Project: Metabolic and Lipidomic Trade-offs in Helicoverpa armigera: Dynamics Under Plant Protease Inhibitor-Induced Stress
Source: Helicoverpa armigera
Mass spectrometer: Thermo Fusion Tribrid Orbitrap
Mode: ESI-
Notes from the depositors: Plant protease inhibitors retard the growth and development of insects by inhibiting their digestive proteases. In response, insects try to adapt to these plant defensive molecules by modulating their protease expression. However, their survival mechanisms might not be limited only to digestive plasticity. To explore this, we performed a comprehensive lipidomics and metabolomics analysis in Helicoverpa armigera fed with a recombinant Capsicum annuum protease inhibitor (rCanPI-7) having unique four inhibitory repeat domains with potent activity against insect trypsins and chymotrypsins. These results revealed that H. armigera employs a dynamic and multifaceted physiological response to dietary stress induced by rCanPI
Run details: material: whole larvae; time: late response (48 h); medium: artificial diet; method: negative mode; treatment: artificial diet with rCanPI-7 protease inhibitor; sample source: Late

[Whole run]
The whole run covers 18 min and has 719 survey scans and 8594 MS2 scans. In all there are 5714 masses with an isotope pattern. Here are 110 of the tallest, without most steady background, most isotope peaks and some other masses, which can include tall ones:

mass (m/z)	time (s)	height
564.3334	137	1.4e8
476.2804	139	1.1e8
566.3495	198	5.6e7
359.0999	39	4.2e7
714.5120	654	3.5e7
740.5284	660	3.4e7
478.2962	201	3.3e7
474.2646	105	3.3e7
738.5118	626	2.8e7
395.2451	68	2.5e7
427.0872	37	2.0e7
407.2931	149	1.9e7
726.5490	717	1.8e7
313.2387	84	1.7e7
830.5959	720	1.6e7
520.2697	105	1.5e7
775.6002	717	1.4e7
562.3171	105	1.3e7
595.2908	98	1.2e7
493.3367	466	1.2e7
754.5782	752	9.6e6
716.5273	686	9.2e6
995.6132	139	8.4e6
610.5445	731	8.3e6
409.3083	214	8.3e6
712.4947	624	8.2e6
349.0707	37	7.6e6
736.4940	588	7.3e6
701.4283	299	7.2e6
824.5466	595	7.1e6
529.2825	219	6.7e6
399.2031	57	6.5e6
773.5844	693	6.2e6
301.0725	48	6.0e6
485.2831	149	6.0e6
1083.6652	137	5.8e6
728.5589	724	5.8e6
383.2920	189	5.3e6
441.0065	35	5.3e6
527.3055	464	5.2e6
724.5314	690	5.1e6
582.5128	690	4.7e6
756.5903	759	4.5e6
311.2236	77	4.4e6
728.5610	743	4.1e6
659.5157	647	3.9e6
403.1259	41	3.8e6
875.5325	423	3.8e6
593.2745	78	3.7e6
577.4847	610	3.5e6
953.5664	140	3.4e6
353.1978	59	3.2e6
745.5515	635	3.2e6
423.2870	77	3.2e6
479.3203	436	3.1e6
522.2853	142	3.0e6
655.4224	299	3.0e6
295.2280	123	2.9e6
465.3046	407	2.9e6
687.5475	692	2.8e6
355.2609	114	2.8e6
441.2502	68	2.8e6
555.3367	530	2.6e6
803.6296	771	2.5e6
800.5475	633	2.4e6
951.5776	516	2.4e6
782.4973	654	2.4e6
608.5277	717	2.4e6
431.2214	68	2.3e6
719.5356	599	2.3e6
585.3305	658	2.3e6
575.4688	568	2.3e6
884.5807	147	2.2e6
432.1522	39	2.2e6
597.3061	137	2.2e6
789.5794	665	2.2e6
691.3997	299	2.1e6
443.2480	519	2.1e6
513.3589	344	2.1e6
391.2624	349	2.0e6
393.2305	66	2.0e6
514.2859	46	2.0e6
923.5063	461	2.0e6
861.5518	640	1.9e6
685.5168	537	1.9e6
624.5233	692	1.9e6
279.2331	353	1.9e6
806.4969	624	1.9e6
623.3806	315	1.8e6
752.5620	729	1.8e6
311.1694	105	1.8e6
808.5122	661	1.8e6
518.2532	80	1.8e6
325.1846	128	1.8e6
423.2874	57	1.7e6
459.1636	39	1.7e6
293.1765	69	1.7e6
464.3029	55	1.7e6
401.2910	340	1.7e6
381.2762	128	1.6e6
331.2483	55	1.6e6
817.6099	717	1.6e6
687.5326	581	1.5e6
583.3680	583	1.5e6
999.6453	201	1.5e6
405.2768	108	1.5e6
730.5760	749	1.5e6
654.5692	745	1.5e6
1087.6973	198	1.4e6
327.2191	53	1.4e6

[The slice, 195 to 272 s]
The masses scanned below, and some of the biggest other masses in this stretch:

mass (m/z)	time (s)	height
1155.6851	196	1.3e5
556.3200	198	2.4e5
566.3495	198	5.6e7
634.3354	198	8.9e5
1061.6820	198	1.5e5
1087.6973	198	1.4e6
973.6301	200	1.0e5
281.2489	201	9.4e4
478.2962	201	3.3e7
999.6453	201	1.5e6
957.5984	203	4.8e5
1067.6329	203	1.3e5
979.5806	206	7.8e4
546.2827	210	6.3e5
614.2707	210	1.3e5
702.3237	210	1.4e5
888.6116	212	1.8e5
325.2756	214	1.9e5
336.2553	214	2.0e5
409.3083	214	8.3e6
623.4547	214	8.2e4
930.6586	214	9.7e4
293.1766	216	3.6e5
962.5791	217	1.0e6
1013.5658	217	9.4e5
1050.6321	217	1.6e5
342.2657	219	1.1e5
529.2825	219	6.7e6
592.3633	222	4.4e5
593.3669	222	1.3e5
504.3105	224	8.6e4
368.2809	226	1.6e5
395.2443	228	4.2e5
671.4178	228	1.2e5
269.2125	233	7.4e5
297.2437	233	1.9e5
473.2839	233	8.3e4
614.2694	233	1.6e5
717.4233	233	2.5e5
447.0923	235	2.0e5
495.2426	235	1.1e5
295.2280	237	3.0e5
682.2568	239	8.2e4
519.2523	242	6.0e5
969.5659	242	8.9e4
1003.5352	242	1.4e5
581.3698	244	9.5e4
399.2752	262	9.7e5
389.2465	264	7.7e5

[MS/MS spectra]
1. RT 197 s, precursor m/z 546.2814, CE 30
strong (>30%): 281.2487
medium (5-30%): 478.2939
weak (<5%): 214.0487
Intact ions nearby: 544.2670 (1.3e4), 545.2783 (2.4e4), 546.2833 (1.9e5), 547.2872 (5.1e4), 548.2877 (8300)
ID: Tentatively the lipid LPE 18:1 (C23H46NO7P, [M-H+HCOONa]-). Another ion of the same compound would help confirm this.
Assigned peaks: 281.2487 C18H33O2-

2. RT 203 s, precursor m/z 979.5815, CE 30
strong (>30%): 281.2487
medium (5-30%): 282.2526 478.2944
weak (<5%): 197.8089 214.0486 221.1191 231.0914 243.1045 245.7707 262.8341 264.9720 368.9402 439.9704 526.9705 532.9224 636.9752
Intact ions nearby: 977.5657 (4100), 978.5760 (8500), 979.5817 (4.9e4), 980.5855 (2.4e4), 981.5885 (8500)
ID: Comes out with scan 1, and together they fit one molecule, C23H46NO7P, as [M-H+HCOONa]- there and [2M+Na-2H]- here. So this ion is probably C46H90N2NaO14P2-.
Assigned peaks: 281.2487 C18H33O2-

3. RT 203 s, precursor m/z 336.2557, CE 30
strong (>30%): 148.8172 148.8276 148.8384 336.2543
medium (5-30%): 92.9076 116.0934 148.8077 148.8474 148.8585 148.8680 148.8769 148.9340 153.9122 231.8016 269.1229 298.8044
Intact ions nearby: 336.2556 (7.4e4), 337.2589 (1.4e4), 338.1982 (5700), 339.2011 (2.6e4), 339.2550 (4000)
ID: Ion formula probably C20H34NO3-. A better scan would help confirm this. Much of the strong signal is not assigned to this ion.

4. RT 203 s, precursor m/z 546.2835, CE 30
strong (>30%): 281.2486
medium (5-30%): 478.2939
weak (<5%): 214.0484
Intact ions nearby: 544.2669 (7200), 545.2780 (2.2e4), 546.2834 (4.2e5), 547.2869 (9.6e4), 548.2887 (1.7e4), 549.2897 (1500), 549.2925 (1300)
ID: Tentatively the lipid LPE 18:1 (C23H46NO7P, [M-H+HCOONa]-). Another ion of the same compound would help confirm this.
Assigned peaks: 281.2486 C18H33O2-

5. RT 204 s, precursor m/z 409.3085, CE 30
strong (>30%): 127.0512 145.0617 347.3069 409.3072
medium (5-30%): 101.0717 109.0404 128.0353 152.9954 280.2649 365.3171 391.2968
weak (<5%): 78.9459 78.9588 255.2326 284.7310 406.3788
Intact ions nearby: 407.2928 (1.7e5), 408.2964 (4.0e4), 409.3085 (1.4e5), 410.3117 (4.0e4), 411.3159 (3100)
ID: Tentatively the lipid FA 18:1 amide of glutamine (C23H42N2O4, [M-H]-).
Assigned peaks: 409.3072 C23H41N2O4- (precursor); 391.2968 C23H39N2O3-; 365.3171 C22H41N2O2-; 347.3069 C22H39N2O-; 280.2649 C18H34NO-; 145.0617 C5H9N2O3-; 128.0353 C5H6NO3-; 127.0512 C5H7N2O2-; 109.0404 C5H5N2O-; 101.0717 C4H9N2O-

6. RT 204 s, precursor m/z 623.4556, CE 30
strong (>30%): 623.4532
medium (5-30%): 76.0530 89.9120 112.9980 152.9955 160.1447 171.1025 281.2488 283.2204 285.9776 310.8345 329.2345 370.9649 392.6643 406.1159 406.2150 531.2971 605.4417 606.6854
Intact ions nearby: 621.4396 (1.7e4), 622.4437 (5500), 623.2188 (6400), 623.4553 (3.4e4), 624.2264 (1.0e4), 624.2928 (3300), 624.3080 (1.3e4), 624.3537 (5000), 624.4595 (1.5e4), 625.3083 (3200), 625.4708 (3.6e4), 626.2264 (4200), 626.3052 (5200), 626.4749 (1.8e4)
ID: Ion formula probably C36H63O8-. A better scan would help confirm this.

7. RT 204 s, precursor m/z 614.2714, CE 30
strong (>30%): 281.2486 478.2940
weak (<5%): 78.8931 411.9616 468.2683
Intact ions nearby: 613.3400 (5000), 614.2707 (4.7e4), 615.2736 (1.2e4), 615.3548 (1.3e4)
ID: Formula candidates: C29H45NO11P- 0.15.

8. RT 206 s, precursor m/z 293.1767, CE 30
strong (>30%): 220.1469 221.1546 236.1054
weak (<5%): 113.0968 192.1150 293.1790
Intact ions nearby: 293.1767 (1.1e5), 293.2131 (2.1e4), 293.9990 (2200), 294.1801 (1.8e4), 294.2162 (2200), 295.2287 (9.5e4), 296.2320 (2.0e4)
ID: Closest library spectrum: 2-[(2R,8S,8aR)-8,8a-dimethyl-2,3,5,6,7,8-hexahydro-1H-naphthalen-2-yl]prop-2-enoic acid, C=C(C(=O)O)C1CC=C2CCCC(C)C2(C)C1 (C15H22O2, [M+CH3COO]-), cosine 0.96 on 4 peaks; too weak to name it. Formula candidates: C17H25O4- 0.87.

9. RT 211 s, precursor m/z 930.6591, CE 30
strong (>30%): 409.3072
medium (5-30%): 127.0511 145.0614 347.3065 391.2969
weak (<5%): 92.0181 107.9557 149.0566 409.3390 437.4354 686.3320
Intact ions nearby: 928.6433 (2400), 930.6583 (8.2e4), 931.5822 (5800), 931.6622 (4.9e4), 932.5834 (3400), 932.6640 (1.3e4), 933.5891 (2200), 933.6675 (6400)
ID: Not annotated.

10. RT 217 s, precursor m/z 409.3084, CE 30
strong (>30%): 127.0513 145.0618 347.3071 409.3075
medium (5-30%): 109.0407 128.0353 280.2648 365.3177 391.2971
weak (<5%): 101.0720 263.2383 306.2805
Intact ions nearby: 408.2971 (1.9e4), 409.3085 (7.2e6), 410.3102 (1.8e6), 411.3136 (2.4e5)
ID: Composition C23H41N2O4-; not identified further.
Assigned peaks: 409.3075 C23H41N2O4- (precursor); 391.2971 C23H39N2O3-; 365.3177 C22H41N2O2-; 347.3071 C22H39N2O-; 280.2648 C18H34NO-; 145.0618 C5H9N2O3-; 128.0353 C5H6NO3-; 127.0513 C5H7N2O2-; 109.0407 C5H5N2O-; 101.0720 C4H9N2O-

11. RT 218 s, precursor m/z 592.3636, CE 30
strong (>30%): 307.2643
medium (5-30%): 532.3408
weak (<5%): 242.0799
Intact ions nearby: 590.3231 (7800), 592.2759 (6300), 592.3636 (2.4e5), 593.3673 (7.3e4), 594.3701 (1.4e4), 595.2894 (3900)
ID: Tentatively the lipid LPC 20:2 (C28H54NO7P, [M+HCOO]-).
Assigned peaks: 532.3408 C27H51NO7P-; 307.2643 C20H35O2-

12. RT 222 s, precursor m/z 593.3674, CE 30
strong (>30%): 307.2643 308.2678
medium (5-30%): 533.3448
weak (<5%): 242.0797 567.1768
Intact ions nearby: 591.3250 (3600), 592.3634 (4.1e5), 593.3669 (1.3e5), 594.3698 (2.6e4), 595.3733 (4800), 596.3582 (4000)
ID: Composition C29H55NO9P-; not identified further. What was isolated is the M+1 isotope of that ion.

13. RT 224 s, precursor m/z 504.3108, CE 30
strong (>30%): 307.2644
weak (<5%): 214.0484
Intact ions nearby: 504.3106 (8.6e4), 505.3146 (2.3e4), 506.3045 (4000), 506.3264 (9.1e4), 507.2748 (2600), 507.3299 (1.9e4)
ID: Fragments are those of a lysophosphatidylethanolamine. Mass fits LPE 20:2, C25H48NO7P, as [M-H]-. The chain is known only by its carbons and double bonds.
Assigned peaks: 307.2644 C20H35O2-

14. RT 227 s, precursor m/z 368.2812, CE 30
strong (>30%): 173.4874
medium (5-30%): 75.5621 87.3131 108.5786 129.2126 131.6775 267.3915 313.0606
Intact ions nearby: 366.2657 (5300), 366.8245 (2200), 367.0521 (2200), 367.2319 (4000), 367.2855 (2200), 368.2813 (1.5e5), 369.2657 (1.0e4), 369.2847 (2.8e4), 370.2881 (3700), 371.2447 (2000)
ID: Ion formula probably C21H38NO4-. A better scan would help confirm this. Much of the strong signal is not assigned to this ion.

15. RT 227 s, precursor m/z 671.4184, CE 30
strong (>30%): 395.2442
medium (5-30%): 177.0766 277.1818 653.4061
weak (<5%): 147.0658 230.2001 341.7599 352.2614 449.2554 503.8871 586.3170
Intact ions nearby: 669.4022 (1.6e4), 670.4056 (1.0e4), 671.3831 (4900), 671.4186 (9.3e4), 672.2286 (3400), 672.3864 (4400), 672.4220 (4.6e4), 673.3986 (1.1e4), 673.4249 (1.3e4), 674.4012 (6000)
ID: Formula candidates: C39H59O9- 0.77; C40H55N4O5- 0.18. The first would be C39H60O9 as [M-H]-. Under C39H59O9-: assigned product ions: 653.4061 C39H57O8-, 395.2442 C22H35O6-, 277.1818 C17H25O3-, 177.0766 C7H13O5-. Mass differences fit H2O to 653.4061.

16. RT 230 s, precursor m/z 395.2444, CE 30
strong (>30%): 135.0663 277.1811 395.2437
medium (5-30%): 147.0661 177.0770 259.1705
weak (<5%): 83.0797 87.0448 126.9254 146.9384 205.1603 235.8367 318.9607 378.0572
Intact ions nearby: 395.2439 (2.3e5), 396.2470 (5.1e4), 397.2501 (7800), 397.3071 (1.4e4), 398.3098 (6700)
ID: [M-H]- of C22H36O6; best candidate, uncertain: CC(C)(C)c1cc(CCC(=O)OCC(CO)(CO)CO)cc(C(C)(C)C)c1O.
Assigned peaks: 395.2437 C22H35O6- (precursor); 277.1811 C17H25O3-; 259.1705 C17H23O2-; 205.1603 C14H21O-; 177.0770 C7H13O5-; 147.0661 C6H11O4-; 135.0663 C5H11O4-
Ranked candidates for C22H36O6 [M-H]-: CC(C)(C)c1cc(CCC(=O)OCC(CO)(CO)CO)cc(C(C)(C)C)c1O (67%); not listed (33%)

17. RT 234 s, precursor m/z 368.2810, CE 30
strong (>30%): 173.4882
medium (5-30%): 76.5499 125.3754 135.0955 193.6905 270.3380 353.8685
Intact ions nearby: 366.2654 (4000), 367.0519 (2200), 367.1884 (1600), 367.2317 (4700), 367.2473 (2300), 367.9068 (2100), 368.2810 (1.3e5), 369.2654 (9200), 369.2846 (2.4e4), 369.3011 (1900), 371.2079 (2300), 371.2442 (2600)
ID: Ion formula probably C21H38NO4-. A better scan would help confirm this. Much of the strong signal is not assigned to this ion.

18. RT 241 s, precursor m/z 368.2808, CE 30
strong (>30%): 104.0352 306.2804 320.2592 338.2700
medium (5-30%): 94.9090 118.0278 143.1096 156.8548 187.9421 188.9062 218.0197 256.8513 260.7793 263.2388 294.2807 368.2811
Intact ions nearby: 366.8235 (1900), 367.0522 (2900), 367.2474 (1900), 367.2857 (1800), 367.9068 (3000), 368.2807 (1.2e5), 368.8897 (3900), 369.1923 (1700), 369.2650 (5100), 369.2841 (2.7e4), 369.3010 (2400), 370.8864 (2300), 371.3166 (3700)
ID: Ion C21H38NO4-, likely [M-H]- of C21H39NO4; structure open. Class: Carboxylic acids and derivatives.
Assigned peaks: 368.2811 C21H38NO4- (precursor); 338.2700 C20H36NO3-; 320.2592 C20H34NO2-; 306.2804 C20H36NO-; 294.2807 C19H36NO-; 263.2388 C18H31O-; 104.0352 C3H6NO3-

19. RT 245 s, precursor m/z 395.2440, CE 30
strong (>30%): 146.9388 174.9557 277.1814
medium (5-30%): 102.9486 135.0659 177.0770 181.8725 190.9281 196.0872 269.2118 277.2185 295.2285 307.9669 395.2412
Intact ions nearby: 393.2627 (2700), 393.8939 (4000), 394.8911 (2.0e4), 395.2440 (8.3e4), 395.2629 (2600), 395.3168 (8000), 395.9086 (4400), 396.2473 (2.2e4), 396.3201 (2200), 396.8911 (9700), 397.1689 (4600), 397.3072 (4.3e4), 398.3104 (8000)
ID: Ion formula probably C22H35O6-. A better scan would help confirm this. Much of the strong signal is not assigned to this ion.

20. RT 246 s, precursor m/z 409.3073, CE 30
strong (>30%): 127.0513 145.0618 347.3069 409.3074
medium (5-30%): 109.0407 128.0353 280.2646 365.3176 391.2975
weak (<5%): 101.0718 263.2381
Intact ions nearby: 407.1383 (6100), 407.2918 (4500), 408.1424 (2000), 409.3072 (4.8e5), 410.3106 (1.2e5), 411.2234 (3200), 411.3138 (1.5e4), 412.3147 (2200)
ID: Tentatively the lipid FA 18:1 amide of glutamine (C23H42N2O4, [M-H]-).
Assigned peaks: 409.3074 C23H41N2O4- (precursor); 391.2975 C23H39N2O3-; 365.3176 C22H41N2O2-; 347.3069 C22H39N2O-; 280.2646 C18H34NO-; 145.0618 C5H9N2O3-; 128.0353 C5H6NO3-; 127.0513 C5H7N2O2-; 109.0407 C5H5N2O-

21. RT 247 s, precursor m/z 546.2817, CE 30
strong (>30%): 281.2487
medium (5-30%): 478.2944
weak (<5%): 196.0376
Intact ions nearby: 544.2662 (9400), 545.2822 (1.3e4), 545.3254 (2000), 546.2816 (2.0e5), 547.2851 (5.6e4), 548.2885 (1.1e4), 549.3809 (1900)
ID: Likely the lipid LPE 18:1 (C23H46NO7P, [M-H+HCOONa]-). Another ion of the same compound would help confirm this.
Assigned peaks: 281.2487 C18H33O2-

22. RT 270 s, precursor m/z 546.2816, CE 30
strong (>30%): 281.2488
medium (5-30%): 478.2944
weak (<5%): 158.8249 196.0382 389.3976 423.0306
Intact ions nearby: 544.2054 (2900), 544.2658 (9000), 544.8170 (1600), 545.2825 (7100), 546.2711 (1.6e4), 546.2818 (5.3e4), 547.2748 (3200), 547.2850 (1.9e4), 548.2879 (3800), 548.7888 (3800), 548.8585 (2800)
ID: Likely the lipid LPE 18:1 (C23H46NO7P, [M-H+HCOONa]-). Another ion of the same compound would help confirm this.
Assigned peaks: 281.2488 C18H33O2-

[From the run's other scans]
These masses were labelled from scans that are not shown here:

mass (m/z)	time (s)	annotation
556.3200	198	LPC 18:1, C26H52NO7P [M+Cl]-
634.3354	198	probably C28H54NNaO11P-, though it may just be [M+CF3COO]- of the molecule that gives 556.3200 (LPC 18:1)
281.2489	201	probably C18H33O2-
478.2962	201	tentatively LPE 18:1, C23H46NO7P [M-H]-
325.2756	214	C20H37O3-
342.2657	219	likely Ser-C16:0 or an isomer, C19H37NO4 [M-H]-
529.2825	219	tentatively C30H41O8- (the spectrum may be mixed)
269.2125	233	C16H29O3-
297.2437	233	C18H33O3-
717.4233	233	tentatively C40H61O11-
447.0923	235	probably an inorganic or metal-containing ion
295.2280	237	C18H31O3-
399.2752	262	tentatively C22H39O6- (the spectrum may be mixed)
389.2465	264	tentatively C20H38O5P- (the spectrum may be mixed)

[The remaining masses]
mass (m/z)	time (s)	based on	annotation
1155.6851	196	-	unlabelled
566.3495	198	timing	probably [M+HCOO]- of the molecule that gives 556.3200 (LPC 18:1)
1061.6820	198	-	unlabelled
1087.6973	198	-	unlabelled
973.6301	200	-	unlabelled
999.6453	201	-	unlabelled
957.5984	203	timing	probably [2M-H]- of the molecule that gives 478.2962 (tentatively LPE 18:1)
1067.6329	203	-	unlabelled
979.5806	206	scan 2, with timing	probably [2M+Na-2H]- of the molecule that gives 546.2827 (likely LPE 18:1)
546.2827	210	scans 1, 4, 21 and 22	likely LPE 18:1, C23H46NO7P [M-H+HCOONa]-
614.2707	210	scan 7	unlabelled
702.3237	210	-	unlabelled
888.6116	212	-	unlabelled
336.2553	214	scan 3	tentatively C20H34NO3- (the spectrum may be mixed)
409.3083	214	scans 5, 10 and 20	tentatively FA 18:1 amide of glutamine, C23H42N2O4 [M-H]-
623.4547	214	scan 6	tentatively C36H63O8-
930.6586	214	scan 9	unlabelled
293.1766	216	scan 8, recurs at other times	unlabelled (perhaps background, or a peak's tail)
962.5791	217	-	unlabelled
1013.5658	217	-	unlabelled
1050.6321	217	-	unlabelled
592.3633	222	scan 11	tentatively LPC 20:2, C28H54NO7P [M+HCOO]-
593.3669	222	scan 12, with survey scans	probably an isotope peak of 592.3633
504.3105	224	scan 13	LPE 20:2, C25H48NO7P [M-H]-
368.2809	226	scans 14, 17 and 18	probably C21H39NO4 [M-H]-
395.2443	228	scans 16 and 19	tentatively CC(C)(C)c1cc(CCC(=O)OCC(CO)(CO)CO)cc(C(C)(C)C)c1O, C22H36O6 [M-H]-, usually a lab contaminant
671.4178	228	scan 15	unlabelled
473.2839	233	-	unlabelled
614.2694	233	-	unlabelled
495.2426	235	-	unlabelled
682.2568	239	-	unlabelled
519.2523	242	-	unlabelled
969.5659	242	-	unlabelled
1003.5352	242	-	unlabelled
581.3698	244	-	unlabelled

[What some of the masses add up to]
- At 198 s, 2 masses probably come from one molecule, LPC 18:1 (C26H52NO7P): 556.3200 [M+Cl]- and 566.3495 [M+HCOO]-.
- At 201 s, 2 masses probably come from one molecule, tentatively LPE 18:1 (C23H46NO7P): 478.2962 [M-H]- and 957.5984 [2M-H]-.
- At 210 s, 2 masses probably come from one molecule, likely LPE 18:1 (C23H46NO7P): 546.2827 [M-H+HCOONa]- and 979.5806 [2M+Na-2H]-.